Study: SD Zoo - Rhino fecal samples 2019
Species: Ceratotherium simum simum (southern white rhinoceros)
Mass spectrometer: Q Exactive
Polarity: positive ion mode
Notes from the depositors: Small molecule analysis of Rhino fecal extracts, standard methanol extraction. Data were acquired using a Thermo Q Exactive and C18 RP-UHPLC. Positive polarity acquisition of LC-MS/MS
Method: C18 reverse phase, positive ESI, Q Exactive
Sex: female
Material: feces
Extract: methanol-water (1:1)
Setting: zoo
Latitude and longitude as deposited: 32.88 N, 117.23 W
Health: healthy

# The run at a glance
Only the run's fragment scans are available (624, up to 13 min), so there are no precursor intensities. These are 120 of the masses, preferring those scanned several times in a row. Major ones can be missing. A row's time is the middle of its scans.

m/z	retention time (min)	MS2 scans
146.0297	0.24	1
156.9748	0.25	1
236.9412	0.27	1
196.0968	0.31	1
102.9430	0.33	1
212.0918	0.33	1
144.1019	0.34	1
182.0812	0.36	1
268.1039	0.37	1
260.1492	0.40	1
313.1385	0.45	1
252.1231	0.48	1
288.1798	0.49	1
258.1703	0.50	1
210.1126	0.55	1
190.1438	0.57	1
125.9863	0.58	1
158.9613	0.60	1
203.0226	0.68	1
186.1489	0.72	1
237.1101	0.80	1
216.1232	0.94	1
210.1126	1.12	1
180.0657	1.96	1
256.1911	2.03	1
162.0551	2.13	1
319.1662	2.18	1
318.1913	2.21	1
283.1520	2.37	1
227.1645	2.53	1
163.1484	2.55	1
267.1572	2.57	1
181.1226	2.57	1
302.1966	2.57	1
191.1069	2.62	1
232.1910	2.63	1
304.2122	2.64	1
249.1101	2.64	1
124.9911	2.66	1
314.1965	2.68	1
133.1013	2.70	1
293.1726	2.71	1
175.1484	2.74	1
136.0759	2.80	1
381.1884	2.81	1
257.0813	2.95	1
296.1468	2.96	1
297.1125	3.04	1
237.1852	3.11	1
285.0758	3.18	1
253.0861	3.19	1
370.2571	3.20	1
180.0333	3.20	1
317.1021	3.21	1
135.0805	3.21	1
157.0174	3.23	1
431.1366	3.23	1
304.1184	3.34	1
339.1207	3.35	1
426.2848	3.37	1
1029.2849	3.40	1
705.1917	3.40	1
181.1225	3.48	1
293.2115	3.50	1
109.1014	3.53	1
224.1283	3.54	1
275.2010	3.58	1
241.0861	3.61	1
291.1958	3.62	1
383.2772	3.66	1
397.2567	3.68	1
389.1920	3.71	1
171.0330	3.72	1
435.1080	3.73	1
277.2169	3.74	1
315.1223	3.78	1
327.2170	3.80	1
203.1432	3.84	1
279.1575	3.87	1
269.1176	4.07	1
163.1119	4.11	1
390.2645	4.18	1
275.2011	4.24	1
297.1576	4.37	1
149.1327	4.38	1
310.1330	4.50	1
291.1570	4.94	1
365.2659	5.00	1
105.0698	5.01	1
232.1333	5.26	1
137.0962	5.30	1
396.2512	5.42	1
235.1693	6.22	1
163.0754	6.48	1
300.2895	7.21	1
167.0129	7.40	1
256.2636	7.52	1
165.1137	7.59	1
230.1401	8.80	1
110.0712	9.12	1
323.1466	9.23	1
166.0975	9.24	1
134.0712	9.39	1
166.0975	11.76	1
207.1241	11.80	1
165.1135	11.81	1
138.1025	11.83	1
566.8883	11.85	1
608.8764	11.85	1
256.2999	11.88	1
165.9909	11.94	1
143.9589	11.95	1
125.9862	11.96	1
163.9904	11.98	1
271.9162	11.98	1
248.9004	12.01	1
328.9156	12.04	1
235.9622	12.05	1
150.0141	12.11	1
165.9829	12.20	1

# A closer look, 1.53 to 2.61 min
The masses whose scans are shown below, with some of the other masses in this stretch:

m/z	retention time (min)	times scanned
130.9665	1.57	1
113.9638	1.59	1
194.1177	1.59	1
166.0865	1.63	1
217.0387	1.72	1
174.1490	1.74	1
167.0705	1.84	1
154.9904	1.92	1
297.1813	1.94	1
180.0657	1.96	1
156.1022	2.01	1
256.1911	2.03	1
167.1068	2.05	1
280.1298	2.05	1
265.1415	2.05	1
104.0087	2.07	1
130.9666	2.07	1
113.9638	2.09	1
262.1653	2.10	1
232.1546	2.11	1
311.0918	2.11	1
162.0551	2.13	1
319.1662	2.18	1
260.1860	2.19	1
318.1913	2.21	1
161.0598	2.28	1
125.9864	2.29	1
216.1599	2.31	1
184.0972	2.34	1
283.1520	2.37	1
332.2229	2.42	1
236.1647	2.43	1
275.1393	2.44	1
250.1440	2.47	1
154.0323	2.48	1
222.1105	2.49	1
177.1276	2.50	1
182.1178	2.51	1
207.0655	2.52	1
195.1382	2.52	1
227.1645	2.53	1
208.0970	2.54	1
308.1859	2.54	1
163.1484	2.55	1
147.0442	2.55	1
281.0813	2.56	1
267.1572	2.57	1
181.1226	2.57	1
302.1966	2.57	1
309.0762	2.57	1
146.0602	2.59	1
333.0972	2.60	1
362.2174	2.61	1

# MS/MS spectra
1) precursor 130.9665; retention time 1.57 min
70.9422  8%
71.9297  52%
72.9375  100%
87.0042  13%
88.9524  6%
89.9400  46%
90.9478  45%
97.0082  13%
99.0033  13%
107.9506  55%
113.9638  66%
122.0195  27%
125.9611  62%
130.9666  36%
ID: Likely inorganic or metal-containing ion.

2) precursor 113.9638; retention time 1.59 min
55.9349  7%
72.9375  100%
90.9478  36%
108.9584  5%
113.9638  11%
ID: Likely inorganic or metal-containing ion.

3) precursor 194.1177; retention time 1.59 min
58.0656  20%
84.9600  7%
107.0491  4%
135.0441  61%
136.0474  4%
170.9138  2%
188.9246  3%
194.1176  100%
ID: [M]+ of C11H16NO2; best candidate, uncertain: (4-carboxyphenyl)methyl-trimethylazanium, C[N+](C)(C)Cc1ccc(C(=O)O)cc1.
Structure candidates for C11H16NO2 [M]+, most likely first:
- (4-carboxyphenyl)methyl-trimethylazanium, C[N+](C)(C)Cc1ccc(C(=O)O)cc1 0.57
- (3-carboxyphenyl)methyl-trimethylazanium, C[N+](C)(C)Cc1cccc(C(=O)O)c1 0.06
- not listed 0.37
Peak formulas, by exact mass:
- 194.1176: precursor
- 135.0441: C8H7O2+ (C3H9N lost)
- 107.0491: C7H7O+ (C4H9NO lost)
- 58.0656: C3H8N+

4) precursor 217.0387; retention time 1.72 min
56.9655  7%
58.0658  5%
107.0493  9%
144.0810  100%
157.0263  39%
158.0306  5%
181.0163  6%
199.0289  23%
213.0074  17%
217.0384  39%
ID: Neutral losses: H2O to 199.0289. By mass alone: 107.0493 C7H7O+.

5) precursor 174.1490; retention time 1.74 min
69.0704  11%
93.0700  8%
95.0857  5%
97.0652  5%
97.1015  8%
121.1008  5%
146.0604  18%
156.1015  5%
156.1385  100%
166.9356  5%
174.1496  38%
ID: [M+H]+ of C9H19NO2; best candidate, uncertain: 9-aminononanoic acid, NCCCCCCCCC(=O)O.
Structure candidates for C9H19NO2 [M+H]+, most likely first:
- 9-aminononanoic acid, NCCCCCCCCC(=O)O 0.65
- not listed 0.35
Peak formulas, by exact mass:
- 174.1496: precursor
- 156.1385: C9H18NO+ (H2O lost)
- 121.1008: C9H13+ (2 H2O + NH3 lost)
- 97.1015: C7H13+ (C2H7NO2 lost)
- 97.0652: C6H9O+
- 95.0857: C7H11+
- 93.0700: C7H9+
- 69.0704: C5H9+

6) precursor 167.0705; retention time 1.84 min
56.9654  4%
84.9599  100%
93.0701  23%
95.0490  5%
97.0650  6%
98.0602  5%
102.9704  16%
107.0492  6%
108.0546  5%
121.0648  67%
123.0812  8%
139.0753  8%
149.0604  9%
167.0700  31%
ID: Ion formula C9H11O3+; adduct and structure open.

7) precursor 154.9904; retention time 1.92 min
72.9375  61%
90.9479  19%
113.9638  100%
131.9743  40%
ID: Likely inorganic or metal-containing ion.

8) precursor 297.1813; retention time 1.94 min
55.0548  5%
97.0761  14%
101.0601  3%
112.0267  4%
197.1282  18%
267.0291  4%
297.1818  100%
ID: Tentative composition C15H25N2O4+.
Peak formulas, by exact mass:
- 297.1818: precursor
- 197.1282: C10H17N2O2+
- 112.0267: C4H4N2O2+•
- 101.0601: C5H9O2+
- 97.0761: C5H9N2+
- 55.0548: C4H7+

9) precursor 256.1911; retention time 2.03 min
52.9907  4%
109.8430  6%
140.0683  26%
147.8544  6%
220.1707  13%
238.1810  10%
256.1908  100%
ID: Tentative composition C14H26NO3+.

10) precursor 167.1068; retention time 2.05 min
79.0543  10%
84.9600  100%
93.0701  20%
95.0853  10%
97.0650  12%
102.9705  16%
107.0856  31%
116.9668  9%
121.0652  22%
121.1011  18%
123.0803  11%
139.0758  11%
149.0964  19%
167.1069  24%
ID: Ion formula C10H15O2+; adduct and structure open.
Peak formulas, by exact mass:
- 167.1069: precursor
- 149.0964: C10H13O+ (H2O lost)
- 139.0758: C8H11O2+ (C2H4 lost)
- 123.0803: C8H11O+ (C2H4O lost)
- 121.1011: C9H13+ (CH2O2 lost)
- 121.0652: C8H9O+ (C2H6O lost)
- 107.0856: C8H11+ (C2H4O2 lost)
- 97.0650: C6H9O+ (C4H6O lost)
- 95.0853: C7H11+ (C3H4O2 lost)
- 93.0701: C7H9+ (C3H6O2 lost)
- 79.0543: C6H7+ (C4H8O2 lost)

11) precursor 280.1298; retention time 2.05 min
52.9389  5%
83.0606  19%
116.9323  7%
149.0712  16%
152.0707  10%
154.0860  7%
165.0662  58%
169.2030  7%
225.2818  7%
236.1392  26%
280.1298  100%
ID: Neutral losses: CO2 to 236.1392. Ranked ion formulas (unconfirmed): C13H18N3O4+ 0.78. If right, neutral C13H17N3O4, [M+H]+. If C13H18N3O4+: peaks explained: 236.1392 C12H18N3O2+, 165.0662 C8H9N2O2+, 154.0860 C8H12NO2+, 152.0707 C8H10NO2+, 149.0712 C8H9N2O+, 83.0606 C4H7N2+.

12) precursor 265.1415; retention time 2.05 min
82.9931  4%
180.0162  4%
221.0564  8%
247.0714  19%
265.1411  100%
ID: Tentative composition C13H22NaO4+. Another ion of the same compound would help confirm this.

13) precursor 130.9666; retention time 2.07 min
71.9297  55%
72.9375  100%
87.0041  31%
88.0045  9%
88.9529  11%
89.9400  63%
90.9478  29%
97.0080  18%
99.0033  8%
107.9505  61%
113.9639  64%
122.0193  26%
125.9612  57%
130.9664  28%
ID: Likely iron adduct ion: FeC2H5NO2+.

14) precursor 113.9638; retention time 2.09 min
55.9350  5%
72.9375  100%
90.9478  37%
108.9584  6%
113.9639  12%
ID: Likely inorganic or metal-containing ion.

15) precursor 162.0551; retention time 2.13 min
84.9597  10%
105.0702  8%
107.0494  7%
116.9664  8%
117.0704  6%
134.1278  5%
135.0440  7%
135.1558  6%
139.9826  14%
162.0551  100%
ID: Tentative composition C9H8NO2+.

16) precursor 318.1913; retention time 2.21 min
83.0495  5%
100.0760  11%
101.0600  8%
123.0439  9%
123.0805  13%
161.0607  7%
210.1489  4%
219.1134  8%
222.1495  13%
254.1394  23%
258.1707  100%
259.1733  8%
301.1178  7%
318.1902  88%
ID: Tentative composition C15H28NO6+.
Peak formulas, by exact mass:
- 318.1902: precursor
- 258.1707: C13H24NO4+ (C2H4O2 lost)
- 254.1394: C13H20NO4+
- 222.1495: C13H20NO2+
- 210.1489: C12H20NO2+
- 161.0607: C10H9O2+
- 123.0805: C8H11O+
- 123.0439: C7H7O2+
- 101.0600: C5H9O2+
- 100.0760: C5H10NO+
- 83.0495: C5H7O+

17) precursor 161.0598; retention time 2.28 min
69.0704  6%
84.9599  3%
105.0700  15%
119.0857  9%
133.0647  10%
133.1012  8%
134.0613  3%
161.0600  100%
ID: Ion formula C10H9O2+; adduct and structure open.

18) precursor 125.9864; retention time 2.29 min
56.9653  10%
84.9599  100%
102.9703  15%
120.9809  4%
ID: Likely calcium adduct ion: CaC3H4NO2+.

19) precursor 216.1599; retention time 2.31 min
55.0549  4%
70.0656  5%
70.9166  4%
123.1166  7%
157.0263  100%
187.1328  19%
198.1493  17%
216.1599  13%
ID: Ion formula C11H22NO3+; adduct and structure open. A better scan would help confirm this. Some main peaks are unassigned, so the spectrum may be mixed.

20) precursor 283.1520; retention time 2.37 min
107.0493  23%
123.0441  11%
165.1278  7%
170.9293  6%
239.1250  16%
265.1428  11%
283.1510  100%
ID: Tentative composition C13H24NaO5+. A better scan would help confirm this.
Peak formulas, by exact mass:
- 283.1510: precursor
- 239.1250: C11H20NaO4+ (C2H4O lost)
- 165.1278: C11H17O+
- 123.0441: C7H7O2+
- 107.0493: C7H7O+

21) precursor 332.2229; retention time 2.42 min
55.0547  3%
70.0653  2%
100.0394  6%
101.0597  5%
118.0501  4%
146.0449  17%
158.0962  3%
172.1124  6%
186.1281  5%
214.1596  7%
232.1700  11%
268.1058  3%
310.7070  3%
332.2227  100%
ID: Tentative composition C20H30NO3+. A better scan would help confirm this.
Peak formulas, by exact mass:
- 332.2227: precursor
- 232.1700: C15H22NO+
- 214.1596: C15H20N+
- 186.1281: C13H16N+
- 172.1124: C12H14N+
- 158.0962: C11H12N+
- 118.0501: C4H8NO3+
- 101.0597: C5H9O2+
- 100.0394: C4H6NO2+
- 70.0653: C4H8N+
- 55.0547: C4H7+

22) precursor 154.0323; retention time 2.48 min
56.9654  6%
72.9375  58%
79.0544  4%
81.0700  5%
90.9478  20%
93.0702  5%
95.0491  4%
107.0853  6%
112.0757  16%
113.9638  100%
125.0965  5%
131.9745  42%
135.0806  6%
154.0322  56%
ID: Tentative composition C7H8NOS+. Possibly formed in the source. Some main peaks are unassigned, so the spectrum may be mixed.

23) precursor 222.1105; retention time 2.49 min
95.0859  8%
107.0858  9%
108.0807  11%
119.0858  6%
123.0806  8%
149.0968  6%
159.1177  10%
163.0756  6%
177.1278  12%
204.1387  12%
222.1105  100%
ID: Ion formula C10H17NNaO3+; adduct and structure open. Another ion of the same compound would help confirm this.
Peak formulas, by exact mass:
- 222.1105: precursor
- 163.0756: C10H11O2+
- 149.0968: C10H13O+
- 123.0806: C8H11O+ (C2H6NNaO2 lost)
- 119.0858: C9H11+
- 108.0807: C7H10N+
- 107.0858: C8H11+
- 95.0859: C7H11+

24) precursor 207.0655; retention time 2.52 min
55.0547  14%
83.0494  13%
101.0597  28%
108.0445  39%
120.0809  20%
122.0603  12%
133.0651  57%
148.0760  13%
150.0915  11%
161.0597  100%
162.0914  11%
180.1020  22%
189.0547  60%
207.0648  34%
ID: Neutral losses: H2O to 189.0547, CH2O2 to 161.0597, C2H2O3 to 133.0651. Ranked ion formulas (unconfirmed): C11H11O4+ 0.97. If right, neutral C11H10O4, [M+H]+. If C11H11O4+: assigned ions: 189.0547 C11H9O3+, 161.0597 C10H9O2+, 133.0651 C9H9O+, 83.0494 C5H7O+, 55.0547 C4H7+.

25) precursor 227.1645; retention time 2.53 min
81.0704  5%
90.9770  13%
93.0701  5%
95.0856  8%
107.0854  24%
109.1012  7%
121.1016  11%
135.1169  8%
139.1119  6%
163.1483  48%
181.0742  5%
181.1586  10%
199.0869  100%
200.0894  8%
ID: Ion formula C13H23O3+; adduct and structure open. Another ion of the same compound would help confirm this.

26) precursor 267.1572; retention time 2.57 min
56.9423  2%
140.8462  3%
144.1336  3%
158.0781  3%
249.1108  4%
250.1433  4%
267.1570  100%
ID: Tentative composition C13H24NaO4+. A better scan would help confirm this.

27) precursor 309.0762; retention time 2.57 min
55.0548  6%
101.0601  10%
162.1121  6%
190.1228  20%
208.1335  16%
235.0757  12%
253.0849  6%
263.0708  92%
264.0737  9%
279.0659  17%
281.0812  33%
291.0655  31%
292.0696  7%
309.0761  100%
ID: Ion C18H13O5+, likely [M+H]+ of C18H12O5; structure open.
Structure candidates for C18H12O5 [M+H]+, most likely first:
- 4,9,11-trihydroxy-2-methyl-11H-benzo[b]fluorene-5,10-dione, Cc1cc(O)c2c(c1)C(O)C1=C2C(=O)c2cccc(O)c2C1=O 0.06
- Lagumycin B, Cc1cc(O)c2c(c1)COC1=C2C(=O)c2cccc(O)c2C1=O 0.05
- not listed 0.89
Peak formulas, by exact mass:
- 309.0761: precursor
- 291.0655: C18H11O4+ (H2O lost)
- 281.0812: C17H13O4+ (CO lost)
- 279.0659: C17H11O4+ (CH2O lost)
- 263.0708: C17H11O3+ (CH2O2 lost)
- 235.0757: C16H11O2+ (C2H2O3 lost)

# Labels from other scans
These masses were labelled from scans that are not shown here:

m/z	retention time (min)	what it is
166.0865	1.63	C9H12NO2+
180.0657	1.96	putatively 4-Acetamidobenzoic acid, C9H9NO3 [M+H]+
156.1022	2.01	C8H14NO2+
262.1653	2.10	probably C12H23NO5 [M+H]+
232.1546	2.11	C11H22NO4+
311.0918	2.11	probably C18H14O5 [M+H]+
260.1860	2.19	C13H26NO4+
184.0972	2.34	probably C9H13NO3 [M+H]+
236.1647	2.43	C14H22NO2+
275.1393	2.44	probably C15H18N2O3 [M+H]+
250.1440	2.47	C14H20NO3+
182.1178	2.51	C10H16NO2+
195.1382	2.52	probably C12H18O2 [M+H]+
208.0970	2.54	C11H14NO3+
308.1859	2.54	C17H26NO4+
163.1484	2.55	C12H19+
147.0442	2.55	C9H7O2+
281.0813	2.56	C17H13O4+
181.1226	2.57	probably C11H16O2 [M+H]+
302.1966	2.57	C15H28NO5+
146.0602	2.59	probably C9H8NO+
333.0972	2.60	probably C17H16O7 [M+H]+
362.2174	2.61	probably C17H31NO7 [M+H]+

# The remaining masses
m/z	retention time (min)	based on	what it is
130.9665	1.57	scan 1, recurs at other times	probably an inorganic or metal-containing ion (perhaps background, or a peak's tail)
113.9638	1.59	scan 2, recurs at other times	probably an inorganic or metal-containing ion (perhaps background, or a peak's tail)
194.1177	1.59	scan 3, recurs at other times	tentatively (4-carboxyphenyl)methyl-trimethylazanium, C11H16NO2 [M]+, usually a lab contaminant (perhaps background, or a peak's tail)
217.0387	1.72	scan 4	no label
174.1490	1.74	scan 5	tentatively 9-aminononanoic acid, C9H19NO2 [M+H]+
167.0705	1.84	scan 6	probably C9H11O3+
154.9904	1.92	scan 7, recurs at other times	probably an inorganic or metal-containing ion (perhaps background, or a peak's tail)
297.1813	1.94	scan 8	tentatively C15H25N2O4+
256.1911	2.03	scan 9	tentatively C14H26NO3+
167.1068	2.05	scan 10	C10H15O2+
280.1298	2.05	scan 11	no label
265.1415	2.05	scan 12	tentatively C13H22NaO4+
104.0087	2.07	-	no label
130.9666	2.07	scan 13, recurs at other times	probably an iron adduct ion (perhaps background, or a peak's tail)
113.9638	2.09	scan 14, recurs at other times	probably an inorganic or metal-containing ion (perhaps background, or a peak's tail)
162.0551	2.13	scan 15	tentatively C9H8NO2+
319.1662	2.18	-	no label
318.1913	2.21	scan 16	tentatively C15H28NO6+
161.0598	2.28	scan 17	probably C10H9O2+
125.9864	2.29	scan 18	probably a calcium adduct ion
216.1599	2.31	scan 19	probably C11H22NO3+ (the spectrum may be mixed)
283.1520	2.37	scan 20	tentatively C13H24NaO5+
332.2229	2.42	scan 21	tentatively C20H30NO3+
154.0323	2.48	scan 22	tentatively C7H8NOS+ (the spectrum may be mixed)
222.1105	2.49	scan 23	probably C10H17NNaO3+
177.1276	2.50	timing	probably [M+H-H2O]+ of the molecule that gives 195.1382 (C12H18O2)
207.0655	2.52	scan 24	no label
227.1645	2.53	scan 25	probably C13H23O3+
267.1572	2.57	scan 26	tentatively C13H24NaO4+
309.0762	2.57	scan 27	probably C18H12O5 [M+H]+

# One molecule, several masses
- At 2.52 min, 2 masses probably come from one molecule, C12H18O2: 195.1382 [M+H]+ and 177.1276 [M+H-H2O]+.